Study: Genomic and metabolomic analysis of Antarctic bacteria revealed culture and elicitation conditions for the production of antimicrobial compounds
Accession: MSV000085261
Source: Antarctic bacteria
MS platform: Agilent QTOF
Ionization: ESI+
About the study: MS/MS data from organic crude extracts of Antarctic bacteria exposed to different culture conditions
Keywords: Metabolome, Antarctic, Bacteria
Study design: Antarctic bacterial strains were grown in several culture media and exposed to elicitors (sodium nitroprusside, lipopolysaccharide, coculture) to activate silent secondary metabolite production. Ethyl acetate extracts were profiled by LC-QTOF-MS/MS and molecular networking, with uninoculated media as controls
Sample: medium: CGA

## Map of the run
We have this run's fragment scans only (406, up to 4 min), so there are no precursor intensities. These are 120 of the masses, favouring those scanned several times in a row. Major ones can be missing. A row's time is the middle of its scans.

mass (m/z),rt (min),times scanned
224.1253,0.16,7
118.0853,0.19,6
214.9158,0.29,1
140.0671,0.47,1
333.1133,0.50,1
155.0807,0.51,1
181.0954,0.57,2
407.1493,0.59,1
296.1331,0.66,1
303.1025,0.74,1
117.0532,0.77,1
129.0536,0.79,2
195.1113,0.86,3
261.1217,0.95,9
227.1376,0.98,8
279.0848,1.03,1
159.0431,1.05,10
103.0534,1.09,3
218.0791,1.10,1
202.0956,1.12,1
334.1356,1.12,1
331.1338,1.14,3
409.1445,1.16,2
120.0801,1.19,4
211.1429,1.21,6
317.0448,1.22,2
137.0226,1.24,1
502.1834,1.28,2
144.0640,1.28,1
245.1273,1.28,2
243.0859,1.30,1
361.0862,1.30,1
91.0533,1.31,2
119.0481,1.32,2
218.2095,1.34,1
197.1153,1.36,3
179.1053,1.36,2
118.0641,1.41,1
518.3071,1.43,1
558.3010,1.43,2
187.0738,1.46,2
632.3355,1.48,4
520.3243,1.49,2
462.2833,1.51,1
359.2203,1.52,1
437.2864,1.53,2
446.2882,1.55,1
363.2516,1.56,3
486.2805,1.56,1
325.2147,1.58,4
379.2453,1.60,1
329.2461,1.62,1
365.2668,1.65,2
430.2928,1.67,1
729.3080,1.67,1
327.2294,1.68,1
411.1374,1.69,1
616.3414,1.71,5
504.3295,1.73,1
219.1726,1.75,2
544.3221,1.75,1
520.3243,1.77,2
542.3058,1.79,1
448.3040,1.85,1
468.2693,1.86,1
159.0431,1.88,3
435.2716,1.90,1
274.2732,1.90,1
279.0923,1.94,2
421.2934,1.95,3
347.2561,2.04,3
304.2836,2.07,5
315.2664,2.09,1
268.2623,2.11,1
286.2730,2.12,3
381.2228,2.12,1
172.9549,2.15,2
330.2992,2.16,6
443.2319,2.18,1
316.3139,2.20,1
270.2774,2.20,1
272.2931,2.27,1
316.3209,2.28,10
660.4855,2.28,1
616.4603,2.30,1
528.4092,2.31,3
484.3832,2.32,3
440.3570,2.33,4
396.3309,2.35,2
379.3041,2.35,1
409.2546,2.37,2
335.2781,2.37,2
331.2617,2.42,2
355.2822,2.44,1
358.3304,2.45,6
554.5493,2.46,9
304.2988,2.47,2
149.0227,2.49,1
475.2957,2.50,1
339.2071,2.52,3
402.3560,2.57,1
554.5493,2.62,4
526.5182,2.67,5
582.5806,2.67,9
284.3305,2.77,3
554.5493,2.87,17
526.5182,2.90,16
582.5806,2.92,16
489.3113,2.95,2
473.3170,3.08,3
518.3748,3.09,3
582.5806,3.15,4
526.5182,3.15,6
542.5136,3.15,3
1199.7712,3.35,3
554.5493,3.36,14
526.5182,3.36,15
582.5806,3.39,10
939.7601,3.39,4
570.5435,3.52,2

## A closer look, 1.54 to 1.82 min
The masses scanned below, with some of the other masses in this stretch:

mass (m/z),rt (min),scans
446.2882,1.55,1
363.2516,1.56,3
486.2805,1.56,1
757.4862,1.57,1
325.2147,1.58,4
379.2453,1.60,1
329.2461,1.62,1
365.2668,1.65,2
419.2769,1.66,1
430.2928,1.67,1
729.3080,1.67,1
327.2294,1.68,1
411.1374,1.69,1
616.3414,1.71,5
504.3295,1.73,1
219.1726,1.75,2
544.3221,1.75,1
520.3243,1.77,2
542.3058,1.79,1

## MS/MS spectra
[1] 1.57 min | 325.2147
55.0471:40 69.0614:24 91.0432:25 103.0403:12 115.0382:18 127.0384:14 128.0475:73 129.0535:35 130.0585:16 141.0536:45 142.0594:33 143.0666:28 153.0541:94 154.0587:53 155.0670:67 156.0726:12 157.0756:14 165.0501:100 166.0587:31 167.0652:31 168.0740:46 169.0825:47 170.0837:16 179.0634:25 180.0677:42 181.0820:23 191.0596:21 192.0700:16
Ion formula probably C22H29O2+. A better scan would help confirm this. Some main peaks are unassigned, so the spectrum may be mixed.

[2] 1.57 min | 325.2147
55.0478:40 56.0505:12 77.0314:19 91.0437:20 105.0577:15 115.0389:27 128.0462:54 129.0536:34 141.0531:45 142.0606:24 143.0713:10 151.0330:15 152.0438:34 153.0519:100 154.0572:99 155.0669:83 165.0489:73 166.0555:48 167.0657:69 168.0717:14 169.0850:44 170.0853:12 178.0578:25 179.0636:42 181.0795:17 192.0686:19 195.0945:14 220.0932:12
The ion is C22H29O2+. A better scan would help confirm this. Some main peaks are unassigned, so the spectrum may be mixed.

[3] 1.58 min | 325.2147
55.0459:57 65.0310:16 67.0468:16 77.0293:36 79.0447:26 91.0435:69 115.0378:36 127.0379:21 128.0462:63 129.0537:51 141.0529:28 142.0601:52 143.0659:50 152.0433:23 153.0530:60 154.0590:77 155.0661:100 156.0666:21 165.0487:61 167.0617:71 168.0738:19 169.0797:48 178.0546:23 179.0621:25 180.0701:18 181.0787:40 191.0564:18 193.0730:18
Ion formula probably C22H29O2+. A better scan would help confirm this. Some main peaks are unassigned, so the spectrum may be mixed.

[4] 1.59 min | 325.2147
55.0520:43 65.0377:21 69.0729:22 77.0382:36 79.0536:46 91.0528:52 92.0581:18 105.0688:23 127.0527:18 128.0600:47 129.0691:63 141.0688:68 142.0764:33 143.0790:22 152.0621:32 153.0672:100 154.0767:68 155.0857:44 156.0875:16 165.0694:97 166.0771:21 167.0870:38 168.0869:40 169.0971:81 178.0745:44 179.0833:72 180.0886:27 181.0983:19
The ion is C22H29O2+. A better scan would help confirm this. Estimated probability 0.90.
Annotated peaks:
  65.0377 = C5H5+
  77.0382 = C6H5+
  79.0536 = C6H7+
  91.0528 = C7H7+
  105.0688 = C8H9+
  127.0527 = C10H7+ (C12H22O2 lost)
  129.0691 = C10H9+ (C12H20O2 lost)
  141.0688 = C11H9+ (C11H20O2 lost)
  155.0857 = C12H11+ (C10H18O2 lost)
  165.0694 = C13H9+ (C9H20O2 lost)
  179.0833 = C14H11+ (C8H18O2 lost)

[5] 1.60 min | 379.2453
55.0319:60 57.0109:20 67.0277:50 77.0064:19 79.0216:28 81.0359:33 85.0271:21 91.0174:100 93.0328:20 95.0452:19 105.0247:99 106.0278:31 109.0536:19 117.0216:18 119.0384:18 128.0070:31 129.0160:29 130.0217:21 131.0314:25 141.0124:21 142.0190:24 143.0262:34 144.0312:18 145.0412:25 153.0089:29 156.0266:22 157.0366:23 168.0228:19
Ion formula probably C22H35O5+. This ion alone may not settle the call. Some main peaks are unassigned, so the spectrum may be mixed.

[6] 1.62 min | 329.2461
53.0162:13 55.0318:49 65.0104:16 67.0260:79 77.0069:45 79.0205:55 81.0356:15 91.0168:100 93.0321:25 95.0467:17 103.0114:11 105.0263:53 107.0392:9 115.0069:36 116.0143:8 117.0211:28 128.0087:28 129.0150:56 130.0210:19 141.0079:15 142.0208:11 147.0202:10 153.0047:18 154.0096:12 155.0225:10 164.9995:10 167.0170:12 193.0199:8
The ion is C22H33O2+. A better scan would help confirm this. Some main peaks are unassigned, so the spectrum may be mixed.

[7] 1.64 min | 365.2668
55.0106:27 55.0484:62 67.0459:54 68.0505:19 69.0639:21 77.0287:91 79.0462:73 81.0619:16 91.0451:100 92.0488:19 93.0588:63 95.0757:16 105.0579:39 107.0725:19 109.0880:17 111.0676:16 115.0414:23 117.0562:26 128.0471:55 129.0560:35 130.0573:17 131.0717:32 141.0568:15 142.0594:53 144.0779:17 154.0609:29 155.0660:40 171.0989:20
The ion is C22H37O4+. A better scan would help confirm this. Some main peaks are unassigned, so the spectrum may be mixed.

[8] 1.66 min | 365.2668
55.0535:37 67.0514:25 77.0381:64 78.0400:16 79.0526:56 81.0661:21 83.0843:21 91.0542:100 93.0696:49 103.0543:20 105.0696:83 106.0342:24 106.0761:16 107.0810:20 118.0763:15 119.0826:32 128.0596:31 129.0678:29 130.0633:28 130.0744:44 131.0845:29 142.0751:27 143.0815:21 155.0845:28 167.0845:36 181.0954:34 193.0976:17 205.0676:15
The ion is C22H37O4+. Estimated probability 0.97.
Annotated peaks:
  55.0535 = C4H7+
  77.0381 = C6H5+
  79.0526 = C6H7+
  83.0843 = C6H11+
  91.0542 = C7H7+
  93.0696 = C7H9+
  103.0543 = C8H7+
  105.0696 = C8H9+
  131.0845 = C10H11+
  155.0845 = C12H11+
  167.0845 = C13H11+

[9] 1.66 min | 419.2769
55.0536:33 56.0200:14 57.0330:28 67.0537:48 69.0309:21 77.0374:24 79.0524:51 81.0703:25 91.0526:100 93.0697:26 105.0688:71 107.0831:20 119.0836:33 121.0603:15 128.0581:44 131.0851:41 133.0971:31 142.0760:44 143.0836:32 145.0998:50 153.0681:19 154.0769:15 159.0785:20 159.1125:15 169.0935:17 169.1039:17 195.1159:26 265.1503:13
Tentatively Simvastatin, CCC(C)(C)C(=O)OC1CC(C)C=C2C=CC(C)C(CCC3CC(O)CC(=O)O3)C21 or a related isomer (C25H38O5, [M+H]+). Estimated probability 0.54.
Possible structures (probability):
  Simvastatin, CCC(C)(C)C(=O)OC1CC(C)C=C2C=CC(C)C(CCC3CC(O)CC(=O)O3)C21 as [M+H]+: 0.44
  Simvastatin acid, CCC(C)(C)C(=O)OC1CC(C)C=C2C=CC(C)C(CCC(O)CC(O)CC(=O)O)C21 as [M+H-H2O]+: 0.06
  CC=C(C)C(=O)OCC1(C)C(=O)CCC2(C)C3CCC4CC3(CCC12)CC4(O)CO as [M+H]+: 0.04
  other: 0.46
Annotated peaks:
  55.0536 = C4H7+
  57.0330 = C3H5O+
  67.0537 = C5H7+
  77.0374 = C6H5+
  79.0524 = C6H7+
  81.0703 = C6H9+
  91.0526 = C7H7+
  93.0697 = C7H9+
  105.0688 = C8H9+
  119.0836 = C9H11+
  131.0851 = C10H11+
  143.0836 = C11H11+
  145.0998 = C11H13+
  153.0681 = C12H9+
  159.0785 = C11H11O+
  195.1159 = C15H15+

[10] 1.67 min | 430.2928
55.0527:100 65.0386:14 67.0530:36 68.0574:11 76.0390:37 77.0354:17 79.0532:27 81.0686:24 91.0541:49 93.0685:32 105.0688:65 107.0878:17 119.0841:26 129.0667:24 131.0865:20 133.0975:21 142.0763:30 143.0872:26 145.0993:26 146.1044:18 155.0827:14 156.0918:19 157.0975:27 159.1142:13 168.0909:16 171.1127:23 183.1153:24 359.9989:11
Ion formula probably C26H40NO4+. Estimated probability 0.79.
Annotated peaks:
  55.0527 = C4H7+
  65.0386 = C5H5+
  67.0530 = C5H7+
  76.0390 = C2H6NO2+
  79.0532 = C6H7+
  81.0686 = C6H9+
  91.0541 = C7H7+
  93.0685 = C7H9+
  105.0688 = C8H9+
  119.0841 = C9H11+
  131.0865 = C10H11+
  145.0993 = C11H13+
  183.1153 = C14H15+

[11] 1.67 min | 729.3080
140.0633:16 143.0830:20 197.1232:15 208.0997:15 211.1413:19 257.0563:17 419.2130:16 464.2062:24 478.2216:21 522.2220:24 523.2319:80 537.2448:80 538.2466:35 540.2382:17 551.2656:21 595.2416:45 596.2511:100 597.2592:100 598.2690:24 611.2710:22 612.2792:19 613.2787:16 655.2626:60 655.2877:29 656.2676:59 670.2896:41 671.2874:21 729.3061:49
Likely formula C34H44N6O12 ([M+H]+, ion C34H45N6O12+). A better scan would help confirm this. Estimated probability 0.78.
Possible structures for C34H44N6O12 [M+H]+ (probability):
  Cc1c2oc3c(C)ccc(C(=O)NC(C(=O)NC(C(=O)O)C(C)C)C(C)O)c3nc-2c(C(=O)NC(C(=O)NC(C(=O)O)C(C)C)C(C)O)c(N)c1=O: 0.35
  other: 0.65
Annotated peaks:
  197.1232 = C5H17N4O4+
  464.2062 = C27H30NO6+
  595.2416 = C30H35N4O9+ (C4H10N2O3 lost)
  655.2626 = C32H39N4O11+ (C2H6N2O lost)
  671.2874 = C33H43N4O11+ (CH2N2O lost)
  729.3061 = C34H45N6O12+ precursor

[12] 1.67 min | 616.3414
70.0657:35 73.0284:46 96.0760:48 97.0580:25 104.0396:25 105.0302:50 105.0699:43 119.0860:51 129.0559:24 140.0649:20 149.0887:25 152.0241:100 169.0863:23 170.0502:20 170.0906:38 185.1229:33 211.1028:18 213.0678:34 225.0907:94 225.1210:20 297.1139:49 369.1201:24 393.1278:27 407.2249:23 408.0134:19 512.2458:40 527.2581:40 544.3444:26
Small ions: 105.0699 C8H9+, 73.0284 C3H5O2+, 70.0657 C4H8N+.

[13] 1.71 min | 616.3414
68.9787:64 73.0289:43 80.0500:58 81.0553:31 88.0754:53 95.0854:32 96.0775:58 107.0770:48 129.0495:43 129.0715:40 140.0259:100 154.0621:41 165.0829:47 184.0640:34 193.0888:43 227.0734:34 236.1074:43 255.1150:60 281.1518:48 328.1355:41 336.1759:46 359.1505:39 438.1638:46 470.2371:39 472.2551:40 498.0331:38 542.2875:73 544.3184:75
Small ions: 95.0854 C7H11+, 88.0754 C4H10NO+, 80.0500 C5H6N+, 73.0289 C3H5O2+.

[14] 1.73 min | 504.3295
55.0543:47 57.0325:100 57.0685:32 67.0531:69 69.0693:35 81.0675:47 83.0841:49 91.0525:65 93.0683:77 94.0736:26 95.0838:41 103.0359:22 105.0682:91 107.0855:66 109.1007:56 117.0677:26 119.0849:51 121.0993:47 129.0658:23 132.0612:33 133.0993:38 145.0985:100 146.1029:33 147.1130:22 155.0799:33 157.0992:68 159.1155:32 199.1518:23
Ion formula probably C29H46NO6+. Estimated probability 0.79.
Annotated peaks:
  55.0543 = C4H7+
  57.0325 = C3H5O+
  57.0685 = C4H9+
  67.0531 = C5H7+
  69.0693 = C5H9+
  83.0841 = C6H11+
  91.0525 = C7H7+
  93.0683 = C7H9+
  95.0838 = C7H11+
  105.0682 = C8H9+
  107.0855 = C8H11+
  109.1007 = C8H13+
  119.0849 = C9H11+
  121.0993 = C9H13+
  133.0993 = C10H13+
  157.0992 = C12H13+
  159.1155 = C12H15+

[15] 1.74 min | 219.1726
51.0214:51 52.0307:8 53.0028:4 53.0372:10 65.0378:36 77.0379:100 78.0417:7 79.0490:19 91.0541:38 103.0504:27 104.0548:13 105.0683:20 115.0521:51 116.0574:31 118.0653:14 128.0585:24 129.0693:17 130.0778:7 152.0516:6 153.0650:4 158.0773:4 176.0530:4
The ion is C15H23O+. A better scan would help confirm this. Estimated probability 0.96.
Annotated peaks:
  51.0214 = C4H3+ (C11H20O lost)
  53.0372 = C4H5+ (C11H18O lost)
  65.0378 = C5H5+ (C10H18O lost)
  77.0379 = C6H5+ (C9H18O lost)
  91.0541 = C7H7+ (C8H16O lost)
  105.0683 = C8H9+ (C7H14O lost)

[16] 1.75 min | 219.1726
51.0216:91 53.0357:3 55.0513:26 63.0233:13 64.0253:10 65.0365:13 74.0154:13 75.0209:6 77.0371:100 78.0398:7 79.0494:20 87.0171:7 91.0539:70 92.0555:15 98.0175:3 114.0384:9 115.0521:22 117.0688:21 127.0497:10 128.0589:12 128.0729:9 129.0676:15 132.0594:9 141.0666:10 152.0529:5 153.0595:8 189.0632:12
Likely formula C15H22O ([M+H]+, ion C15H23O+). A better scan would help confirm this. Estimated probability 0.75.
Annotated peaks:
  51.0216 = C4H3+ (C11H20O lost)
  63.0233 = C5H3+ (C10H20O lost)
  77.0371 = C6H5+ (C9H18O lost)
  91.0539 = C7H7+ (C8H16O lost)
  117.0688 = C9H9+ (C6H14O lost)

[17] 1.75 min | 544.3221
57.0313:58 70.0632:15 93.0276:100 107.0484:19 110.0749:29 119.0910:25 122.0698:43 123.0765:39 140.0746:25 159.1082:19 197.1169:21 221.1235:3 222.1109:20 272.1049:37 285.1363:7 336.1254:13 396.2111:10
Ion formula probably C29H47NNaO7+. This ion alone may not settle the call.

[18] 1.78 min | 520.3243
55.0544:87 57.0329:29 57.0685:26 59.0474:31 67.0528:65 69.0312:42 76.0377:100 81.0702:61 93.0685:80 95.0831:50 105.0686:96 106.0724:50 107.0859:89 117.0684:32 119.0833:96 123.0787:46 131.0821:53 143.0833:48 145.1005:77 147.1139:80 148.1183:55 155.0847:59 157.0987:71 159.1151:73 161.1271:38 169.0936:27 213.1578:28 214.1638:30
The ion is C29H46NO7+. Estimated probability 0.97.
Annotated peaks:
  55.0544 = C4H7+
  57.0329 = C3H5O+
  57.0685 = C4H9+
  59.0474 = C3H7O+
  67.0528 = C5H7+
  76.0377 = C2H6NO2+
  81.0702 = C6H9+
  93.0685 = C7H9+
  105.0686 = C8H9+
  107.0859 = C8H11+
  117.0684 = C9H9+
  123.0787 = C8H11O+
  145.1005 = C11H13+
  155.0847 = C12H11+
  159.1151 = C12H15+

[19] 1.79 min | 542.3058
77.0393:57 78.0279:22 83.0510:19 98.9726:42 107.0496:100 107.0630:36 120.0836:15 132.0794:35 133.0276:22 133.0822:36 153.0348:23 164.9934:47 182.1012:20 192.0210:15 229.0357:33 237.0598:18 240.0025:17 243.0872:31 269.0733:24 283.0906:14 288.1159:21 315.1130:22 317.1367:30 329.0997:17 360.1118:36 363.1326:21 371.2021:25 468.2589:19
Likely formula C29H45NO7 ([M+Na]+, ion C29H45NNaO7+). This ion alone may not settle the call. Estimated probability 0.88.
Annotated peaks:
  77.0393 = C6H5+
  107.0496 = C7H7O+
  133.0276 = C8H5O2+
  182.1012 = C6H16NO5+
  243.0872 = C11H15O6+
  283.0906 = C15H16NaO4+
  329.0997 = C16H18NaO6+

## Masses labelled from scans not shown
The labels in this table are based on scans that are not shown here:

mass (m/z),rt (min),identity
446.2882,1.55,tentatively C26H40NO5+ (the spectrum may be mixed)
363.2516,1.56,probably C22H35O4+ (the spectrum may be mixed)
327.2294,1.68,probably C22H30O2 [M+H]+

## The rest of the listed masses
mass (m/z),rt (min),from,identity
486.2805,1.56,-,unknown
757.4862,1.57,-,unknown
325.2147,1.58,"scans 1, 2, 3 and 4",tentatively C22H29O2+ (the spectrum may be mixed)
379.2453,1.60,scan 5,tentatively C22H35O5+ (the spectrum may be mixed)
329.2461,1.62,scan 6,probably C22H33O2+ (the spectrum may be mixed)
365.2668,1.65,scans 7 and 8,probably C22H37O4+ (the spectrum may be mixed)
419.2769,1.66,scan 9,"tentatively Simvastatin or an isomer, C25H38O5 [M+H]+"
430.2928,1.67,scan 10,tentatively C26H40NO4+
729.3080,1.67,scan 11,probably C34H44N6O12 [M+H]+
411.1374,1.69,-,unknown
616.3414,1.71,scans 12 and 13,unknown
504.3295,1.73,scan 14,tentatively C29H46NO6+
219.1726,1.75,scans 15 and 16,probably C15H22O [M+H]+
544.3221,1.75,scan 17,tentatively C29H47NNaO7+
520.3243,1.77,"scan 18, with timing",probably [M+H]+ of the molecule that gives 542.3058 (C29H45NO7)
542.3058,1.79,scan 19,probably C29H45NO7 [M+Na]+

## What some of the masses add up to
- At 1.79 min, 2 masses probably come from one molecule, C29H45NO7: 542.3058 [M+Na]+ and 520.3243 [M+H]+.